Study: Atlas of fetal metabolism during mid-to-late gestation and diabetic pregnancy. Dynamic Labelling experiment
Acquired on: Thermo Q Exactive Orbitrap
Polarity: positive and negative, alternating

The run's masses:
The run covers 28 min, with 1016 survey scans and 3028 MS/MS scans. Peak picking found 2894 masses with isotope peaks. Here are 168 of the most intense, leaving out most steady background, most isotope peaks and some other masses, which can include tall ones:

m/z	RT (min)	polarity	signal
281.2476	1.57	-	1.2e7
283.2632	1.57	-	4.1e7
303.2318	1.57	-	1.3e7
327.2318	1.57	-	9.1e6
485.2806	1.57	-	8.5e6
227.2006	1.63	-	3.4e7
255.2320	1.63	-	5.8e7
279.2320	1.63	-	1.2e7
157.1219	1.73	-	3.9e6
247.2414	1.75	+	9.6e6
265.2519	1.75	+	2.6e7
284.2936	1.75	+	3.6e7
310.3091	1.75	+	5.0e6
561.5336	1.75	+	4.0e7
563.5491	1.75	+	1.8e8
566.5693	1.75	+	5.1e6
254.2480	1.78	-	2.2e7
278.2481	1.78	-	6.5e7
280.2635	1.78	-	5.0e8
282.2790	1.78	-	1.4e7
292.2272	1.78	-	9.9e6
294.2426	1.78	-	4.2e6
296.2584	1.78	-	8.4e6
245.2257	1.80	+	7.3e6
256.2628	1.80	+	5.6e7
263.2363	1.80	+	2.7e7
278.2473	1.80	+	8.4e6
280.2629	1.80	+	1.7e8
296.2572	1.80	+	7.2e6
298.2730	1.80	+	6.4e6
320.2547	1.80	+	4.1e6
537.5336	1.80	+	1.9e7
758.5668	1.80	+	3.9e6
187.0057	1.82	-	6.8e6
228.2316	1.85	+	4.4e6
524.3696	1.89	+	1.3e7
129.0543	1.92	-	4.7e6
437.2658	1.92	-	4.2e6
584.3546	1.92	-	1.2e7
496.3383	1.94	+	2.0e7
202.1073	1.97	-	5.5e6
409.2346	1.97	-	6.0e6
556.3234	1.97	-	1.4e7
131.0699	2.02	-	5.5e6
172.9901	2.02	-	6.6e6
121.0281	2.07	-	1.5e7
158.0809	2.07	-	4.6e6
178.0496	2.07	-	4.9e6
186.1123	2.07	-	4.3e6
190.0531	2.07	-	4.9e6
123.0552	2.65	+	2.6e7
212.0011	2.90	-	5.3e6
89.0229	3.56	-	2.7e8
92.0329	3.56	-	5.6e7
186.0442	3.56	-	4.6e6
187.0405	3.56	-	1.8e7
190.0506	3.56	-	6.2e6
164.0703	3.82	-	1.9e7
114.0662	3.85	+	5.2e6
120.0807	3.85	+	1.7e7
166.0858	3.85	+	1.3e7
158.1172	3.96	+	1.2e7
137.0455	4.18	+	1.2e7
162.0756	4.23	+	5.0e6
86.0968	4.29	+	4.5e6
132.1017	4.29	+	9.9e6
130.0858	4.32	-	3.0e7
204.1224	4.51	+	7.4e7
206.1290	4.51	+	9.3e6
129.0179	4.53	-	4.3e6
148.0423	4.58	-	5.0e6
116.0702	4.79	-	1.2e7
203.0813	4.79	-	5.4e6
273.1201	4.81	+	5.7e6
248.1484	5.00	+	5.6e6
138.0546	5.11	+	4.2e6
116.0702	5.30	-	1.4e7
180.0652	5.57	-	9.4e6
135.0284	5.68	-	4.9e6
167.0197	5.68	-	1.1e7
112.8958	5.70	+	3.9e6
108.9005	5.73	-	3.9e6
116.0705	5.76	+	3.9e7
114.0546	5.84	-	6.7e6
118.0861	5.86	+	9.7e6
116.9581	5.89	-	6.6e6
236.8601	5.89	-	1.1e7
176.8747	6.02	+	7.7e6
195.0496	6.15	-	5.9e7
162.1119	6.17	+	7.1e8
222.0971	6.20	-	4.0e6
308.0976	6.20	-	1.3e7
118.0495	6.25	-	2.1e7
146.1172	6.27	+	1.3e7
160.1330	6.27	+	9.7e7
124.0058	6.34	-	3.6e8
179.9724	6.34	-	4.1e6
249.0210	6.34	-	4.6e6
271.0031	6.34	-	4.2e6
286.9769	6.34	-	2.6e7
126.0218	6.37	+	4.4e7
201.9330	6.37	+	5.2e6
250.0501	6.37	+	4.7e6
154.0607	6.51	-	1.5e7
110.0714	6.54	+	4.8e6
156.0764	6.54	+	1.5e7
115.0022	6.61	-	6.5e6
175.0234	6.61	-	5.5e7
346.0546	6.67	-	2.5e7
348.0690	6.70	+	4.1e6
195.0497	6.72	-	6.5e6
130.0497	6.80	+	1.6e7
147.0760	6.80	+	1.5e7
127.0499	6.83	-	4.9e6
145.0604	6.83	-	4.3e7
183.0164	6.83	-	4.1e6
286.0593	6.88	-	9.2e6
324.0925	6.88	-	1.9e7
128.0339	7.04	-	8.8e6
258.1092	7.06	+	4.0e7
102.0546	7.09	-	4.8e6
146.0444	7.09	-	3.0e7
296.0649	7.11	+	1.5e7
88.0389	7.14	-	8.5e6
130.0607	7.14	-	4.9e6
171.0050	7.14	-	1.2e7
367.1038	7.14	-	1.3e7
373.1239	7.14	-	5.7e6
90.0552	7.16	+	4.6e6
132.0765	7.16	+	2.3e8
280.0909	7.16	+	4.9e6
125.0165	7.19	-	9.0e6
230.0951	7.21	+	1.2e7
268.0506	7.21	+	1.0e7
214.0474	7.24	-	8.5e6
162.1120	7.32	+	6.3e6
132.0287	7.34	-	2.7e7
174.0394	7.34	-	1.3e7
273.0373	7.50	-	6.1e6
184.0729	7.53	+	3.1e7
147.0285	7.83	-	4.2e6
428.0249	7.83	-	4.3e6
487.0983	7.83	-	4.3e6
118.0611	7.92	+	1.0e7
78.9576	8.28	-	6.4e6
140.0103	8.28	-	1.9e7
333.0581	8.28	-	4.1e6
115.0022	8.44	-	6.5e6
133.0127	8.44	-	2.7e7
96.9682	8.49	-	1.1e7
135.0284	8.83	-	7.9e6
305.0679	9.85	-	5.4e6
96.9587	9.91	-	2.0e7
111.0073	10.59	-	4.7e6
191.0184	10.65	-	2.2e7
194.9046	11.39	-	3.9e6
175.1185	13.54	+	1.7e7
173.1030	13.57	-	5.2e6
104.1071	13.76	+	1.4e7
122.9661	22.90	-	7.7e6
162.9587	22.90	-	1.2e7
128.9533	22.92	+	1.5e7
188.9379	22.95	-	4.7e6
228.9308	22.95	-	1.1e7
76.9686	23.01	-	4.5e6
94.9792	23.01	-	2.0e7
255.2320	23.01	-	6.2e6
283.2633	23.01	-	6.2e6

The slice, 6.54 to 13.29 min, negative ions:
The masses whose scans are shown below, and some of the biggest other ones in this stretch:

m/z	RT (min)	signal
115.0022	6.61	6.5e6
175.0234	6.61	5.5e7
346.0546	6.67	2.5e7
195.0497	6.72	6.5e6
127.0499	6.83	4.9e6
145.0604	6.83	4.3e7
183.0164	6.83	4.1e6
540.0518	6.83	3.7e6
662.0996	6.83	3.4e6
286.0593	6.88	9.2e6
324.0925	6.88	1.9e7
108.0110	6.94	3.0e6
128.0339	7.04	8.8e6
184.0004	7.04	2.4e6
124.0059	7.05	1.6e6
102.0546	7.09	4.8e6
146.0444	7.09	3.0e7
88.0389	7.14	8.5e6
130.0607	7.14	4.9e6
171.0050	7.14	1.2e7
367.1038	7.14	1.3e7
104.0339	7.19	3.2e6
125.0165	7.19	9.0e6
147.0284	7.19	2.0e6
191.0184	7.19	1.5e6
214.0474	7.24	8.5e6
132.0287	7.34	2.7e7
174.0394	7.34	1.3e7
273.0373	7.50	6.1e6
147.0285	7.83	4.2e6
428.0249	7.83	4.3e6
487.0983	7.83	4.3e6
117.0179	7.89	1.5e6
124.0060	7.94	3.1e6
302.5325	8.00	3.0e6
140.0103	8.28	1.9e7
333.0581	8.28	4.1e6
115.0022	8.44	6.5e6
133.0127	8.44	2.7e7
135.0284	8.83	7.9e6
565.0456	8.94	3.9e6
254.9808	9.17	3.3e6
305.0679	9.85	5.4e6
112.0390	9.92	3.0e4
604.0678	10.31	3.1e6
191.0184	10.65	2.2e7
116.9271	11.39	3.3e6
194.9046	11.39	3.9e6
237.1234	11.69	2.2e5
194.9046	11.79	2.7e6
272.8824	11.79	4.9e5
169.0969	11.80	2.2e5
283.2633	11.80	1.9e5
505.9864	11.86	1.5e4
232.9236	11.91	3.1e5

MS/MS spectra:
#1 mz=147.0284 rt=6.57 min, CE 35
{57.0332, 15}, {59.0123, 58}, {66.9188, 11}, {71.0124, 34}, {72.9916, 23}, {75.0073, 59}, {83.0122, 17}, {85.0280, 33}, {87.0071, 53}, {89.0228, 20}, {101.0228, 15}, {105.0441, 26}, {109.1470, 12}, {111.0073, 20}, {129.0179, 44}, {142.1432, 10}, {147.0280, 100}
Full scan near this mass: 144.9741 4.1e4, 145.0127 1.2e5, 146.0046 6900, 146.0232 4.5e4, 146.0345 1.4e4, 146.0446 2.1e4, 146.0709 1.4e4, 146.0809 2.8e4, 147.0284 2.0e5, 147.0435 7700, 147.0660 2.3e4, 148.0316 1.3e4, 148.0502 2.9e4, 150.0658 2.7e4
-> Precursor loses H2O to 129.0179, 2 H2O to 111.0073, C2H4O2 to 87.0071, CH2O2 + H2O to 83.0122.

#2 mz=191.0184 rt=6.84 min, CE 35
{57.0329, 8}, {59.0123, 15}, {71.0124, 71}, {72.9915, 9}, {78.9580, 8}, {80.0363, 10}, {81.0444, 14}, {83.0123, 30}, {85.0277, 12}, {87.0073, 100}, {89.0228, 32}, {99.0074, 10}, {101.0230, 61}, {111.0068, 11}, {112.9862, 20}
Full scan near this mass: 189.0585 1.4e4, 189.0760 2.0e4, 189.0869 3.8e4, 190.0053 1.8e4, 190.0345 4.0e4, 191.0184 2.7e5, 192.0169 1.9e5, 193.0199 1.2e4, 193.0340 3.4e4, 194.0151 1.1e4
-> Ion formula C6H7O7-; adduct and structure open. Some main peaks are unassigned, so the spectrum may be mixed.

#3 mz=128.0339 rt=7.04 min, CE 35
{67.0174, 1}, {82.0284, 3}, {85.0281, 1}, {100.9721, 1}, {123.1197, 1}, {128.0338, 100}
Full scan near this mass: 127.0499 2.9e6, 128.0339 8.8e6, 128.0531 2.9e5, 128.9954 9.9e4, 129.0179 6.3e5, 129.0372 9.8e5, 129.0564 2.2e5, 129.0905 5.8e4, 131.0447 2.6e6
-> Precursor loses HNCO to 85.0281, CH2O2 to 82.0284.

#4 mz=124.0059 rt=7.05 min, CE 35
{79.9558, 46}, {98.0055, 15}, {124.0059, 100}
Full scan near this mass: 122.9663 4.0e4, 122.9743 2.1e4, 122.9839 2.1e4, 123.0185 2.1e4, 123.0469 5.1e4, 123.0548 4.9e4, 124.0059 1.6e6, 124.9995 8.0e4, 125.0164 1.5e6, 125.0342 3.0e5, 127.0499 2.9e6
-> Likely inorganic or metal-containing ion.

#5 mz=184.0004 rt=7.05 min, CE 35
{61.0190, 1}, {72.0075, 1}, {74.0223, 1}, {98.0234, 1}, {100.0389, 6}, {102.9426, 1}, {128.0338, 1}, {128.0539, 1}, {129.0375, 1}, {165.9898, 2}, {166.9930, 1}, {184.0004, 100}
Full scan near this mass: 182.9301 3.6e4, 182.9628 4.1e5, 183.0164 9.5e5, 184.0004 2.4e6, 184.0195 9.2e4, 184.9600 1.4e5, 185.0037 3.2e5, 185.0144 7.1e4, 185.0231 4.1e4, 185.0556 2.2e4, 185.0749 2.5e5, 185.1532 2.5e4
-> Best ion formula, uncertain: C5H2N3O5-. The call may need more than this one scan.

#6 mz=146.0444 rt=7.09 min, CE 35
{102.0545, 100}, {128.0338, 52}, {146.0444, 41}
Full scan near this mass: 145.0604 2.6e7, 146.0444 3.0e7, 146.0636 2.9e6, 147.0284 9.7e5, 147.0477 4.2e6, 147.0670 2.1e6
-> Best ion formula, uncertain: C5H8NO4-. This ion alone may not settle the call.

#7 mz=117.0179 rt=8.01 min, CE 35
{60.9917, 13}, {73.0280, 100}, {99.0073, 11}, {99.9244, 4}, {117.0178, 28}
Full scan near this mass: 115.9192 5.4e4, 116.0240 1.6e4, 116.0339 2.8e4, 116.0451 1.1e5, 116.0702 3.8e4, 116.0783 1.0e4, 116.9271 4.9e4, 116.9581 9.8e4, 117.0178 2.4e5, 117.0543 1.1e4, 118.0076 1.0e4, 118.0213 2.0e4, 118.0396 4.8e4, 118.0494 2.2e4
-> Precursor loses H2O to 99.0073, CO2 to 73.0280.

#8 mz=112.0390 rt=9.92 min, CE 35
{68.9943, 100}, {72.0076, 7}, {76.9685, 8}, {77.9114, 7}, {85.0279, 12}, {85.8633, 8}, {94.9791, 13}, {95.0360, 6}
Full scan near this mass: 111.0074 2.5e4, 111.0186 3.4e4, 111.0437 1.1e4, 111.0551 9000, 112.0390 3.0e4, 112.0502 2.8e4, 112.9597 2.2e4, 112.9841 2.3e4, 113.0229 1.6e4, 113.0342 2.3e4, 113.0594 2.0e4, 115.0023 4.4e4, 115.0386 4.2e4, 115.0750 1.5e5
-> Precursor loses HCN to 85.0279. Low-mass fragments fit 95.0360 C3H3N4-.

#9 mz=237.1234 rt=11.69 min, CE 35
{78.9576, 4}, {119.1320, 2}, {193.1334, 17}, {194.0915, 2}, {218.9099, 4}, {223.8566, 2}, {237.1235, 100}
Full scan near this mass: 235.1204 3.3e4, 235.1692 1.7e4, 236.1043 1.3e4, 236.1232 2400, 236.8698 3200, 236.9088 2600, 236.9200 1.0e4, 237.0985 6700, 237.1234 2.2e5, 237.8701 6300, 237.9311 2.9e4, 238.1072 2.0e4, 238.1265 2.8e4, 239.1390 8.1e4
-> Best ion formula, uncertain: C12H17N2O3-. A better scan would help confirm this.

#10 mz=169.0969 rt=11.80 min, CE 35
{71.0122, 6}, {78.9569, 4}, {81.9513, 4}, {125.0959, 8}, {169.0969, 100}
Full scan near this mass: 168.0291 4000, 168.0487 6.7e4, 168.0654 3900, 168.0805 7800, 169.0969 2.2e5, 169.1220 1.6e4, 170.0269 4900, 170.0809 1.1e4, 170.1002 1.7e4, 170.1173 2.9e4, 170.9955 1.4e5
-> Best ion formula, uncertain: C8H13N2O2-. The call may need more than this one scan.

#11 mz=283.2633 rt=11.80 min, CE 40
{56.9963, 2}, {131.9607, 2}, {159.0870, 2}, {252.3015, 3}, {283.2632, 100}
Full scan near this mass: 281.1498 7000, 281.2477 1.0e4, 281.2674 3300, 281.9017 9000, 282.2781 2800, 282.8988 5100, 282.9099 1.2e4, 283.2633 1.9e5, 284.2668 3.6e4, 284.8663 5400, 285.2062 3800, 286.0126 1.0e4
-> Ion formula C18H35O2-; adduct and structure open.

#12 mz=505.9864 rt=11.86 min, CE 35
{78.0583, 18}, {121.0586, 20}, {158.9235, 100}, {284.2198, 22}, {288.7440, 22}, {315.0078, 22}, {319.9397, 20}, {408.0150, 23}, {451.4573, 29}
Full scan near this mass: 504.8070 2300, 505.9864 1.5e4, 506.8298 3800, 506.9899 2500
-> Ion formula C10H15N5O13P3-; adduct and structure open. Some main peaks are unassigned, so the spectrum may be mixed.

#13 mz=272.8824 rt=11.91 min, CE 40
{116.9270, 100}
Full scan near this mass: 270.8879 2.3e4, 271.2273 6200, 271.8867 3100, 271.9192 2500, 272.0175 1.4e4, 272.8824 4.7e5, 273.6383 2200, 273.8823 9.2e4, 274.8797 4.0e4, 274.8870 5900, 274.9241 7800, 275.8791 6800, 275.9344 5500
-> Likely inorganic or metal-containing ion. A better scan would help confirm this.

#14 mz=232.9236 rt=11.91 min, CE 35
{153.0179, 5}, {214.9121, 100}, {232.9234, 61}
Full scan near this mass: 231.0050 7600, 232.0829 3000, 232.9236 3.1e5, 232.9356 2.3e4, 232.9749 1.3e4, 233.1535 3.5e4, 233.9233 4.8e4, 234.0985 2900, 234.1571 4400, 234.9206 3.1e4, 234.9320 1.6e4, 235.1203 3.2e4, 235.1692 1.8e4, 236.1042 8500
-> Likely inorganic or metal-containing ion. A better scan would help confirm this.

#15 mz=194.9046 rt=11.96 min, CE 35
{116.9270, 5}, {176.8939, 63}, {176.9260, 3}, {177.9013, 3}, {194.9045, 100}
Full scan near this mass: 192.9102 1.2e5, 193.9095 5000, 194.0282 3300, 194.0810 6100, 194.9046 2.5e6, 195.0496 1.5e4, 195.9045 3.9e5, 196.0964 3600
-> Likely inorganic or metal-containing ion.

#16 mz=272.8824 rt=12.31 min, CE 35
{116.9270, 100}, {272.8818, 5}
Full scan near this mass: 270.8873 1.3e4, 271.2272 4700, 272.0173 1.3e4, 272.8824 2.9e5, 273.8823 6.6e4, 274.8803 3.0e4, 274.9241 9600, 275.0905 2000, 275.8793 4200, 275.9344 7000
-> Likely inorganic or metal-containing ion.

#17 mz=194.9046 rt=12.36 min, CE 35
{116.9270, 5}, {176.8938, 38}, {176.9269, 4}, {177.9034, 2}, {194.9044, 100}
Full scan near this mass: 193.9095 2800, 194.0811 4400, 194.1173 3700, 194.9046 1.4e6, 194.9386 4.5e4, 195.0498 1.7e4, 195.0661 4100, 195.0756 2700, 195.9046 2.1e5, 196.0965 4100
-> Likely inorganic or metal-containing ion.

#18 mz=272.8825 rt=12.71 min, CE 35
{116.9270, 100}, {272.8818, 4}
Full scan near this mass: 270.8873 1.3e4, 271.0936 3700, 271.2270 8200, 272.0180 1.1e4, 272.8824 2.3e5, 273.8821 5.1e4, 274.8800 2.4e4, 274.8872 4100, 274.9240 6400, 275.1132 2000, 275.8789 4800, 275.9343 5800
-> Likely inorganic or metal-containing ion.

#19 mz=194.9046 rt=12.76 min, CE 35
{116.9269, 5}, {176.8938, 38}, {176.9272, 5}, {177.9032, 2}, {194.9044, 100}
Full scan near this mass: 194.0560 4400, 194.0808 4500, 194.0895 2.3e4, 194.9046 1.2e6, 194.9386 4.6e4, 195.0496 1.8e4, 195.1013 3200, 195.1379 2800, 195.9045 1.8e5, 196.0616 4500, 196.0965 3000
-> Likely inorganic or metal-containing ion.

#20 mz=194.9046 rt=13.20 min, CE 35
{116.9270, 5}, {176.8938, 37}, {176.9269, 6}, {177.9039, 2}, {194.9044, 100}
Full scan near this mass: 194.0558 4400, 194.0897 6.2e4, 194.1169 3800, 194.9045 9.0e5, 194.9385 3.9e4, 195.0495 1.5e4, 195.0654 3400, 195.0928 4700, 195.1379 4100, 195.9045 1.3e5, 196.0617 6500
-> Likely inorganic or metal-containing ion.

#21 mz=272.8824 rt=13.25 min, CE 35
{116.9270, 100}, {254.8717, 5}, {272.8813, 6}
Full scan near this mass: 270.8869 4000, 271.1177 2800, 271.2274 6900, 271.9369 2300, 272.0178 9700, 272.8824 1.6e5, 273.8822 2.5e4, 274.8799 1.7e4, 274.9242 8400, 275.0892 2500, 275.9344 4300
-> Likely inorganic or metal-containing ion.

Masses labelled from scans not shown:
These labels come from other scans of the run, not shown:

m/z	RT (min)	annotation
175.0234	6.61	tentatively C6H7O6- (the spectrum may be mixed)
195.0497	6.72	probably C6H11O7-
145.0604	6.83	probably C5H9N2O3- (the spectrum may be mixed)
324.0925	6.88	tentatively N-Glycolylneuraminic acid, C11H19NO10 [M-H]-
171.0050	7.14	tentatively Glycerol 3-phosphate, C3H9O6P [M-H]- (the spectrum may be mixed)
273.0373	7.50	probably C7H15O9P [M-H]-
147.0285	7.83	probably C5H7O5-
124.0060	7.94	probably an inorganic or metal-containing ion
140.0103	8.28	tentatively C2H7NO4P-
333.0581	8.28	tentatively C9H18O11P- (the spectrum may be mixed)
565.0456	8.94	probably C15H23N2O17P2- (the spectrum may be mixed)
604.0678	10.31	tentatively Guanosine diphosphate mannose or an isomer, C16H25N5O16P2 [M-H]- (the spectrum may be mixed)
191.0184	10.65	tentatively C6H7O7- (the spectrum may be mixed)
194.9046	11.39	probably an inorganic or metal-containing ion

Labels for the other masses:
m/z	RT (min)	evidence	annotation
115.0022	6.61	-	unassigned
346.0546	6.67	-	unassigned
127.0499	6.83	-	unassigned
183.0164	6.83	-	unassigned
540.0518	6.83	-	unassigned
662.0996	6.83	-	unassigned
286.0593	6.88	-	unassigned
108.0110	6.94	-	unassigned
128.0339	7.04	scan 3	unassigned
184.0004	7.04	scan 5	tentatively C5H2N3O5-
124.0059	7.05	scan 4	probably an inorganic or metal-containing ion
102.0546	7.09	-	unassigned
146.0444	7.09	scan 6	tentatively C5H8NO4-
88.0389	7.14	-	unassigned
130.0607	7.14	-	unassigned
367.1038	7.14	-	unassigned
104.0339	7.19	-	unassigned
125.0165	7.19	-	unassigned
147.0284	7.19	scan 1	unassigned
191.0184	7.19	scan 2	probably C6H7O7- (the spectrum may be mixed)
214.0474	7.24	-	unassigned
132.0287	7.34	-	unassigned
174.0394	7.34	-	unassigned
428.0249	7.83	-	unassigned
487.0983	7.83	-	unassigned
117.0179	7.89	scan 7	unassigned
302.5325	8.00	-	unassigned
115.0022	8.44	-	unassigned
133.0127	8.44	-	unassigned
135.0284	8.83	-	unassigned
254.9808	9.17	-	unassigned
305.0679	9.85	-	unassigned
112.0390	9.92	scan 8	unassigned
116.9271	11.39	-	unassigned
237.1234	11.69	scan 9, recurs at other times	tentatively C12H17N2O3- (perhaps background, or a peak's tail)
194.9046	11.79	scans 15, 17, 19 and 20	probably an inorganic or metal-containing ion
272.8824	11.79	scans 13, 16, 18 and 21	probably an inorganic or metal-containing ion
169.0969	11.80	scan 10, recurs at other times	tentatively C8H13N2O2- (perhaps background, or a peak's tail)
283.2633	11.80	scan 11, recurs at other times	probably C18H35O2- (perhaps background, or a peak's tail)
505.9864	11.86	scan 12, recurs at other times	probably C10H15N5O13P3- (the spectrum may be mixed) (perhaps background, or a peak's tail)
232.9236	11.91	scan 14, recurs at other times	probably an inorganic or metal-containing ion (perhaps background, or a peak's tail)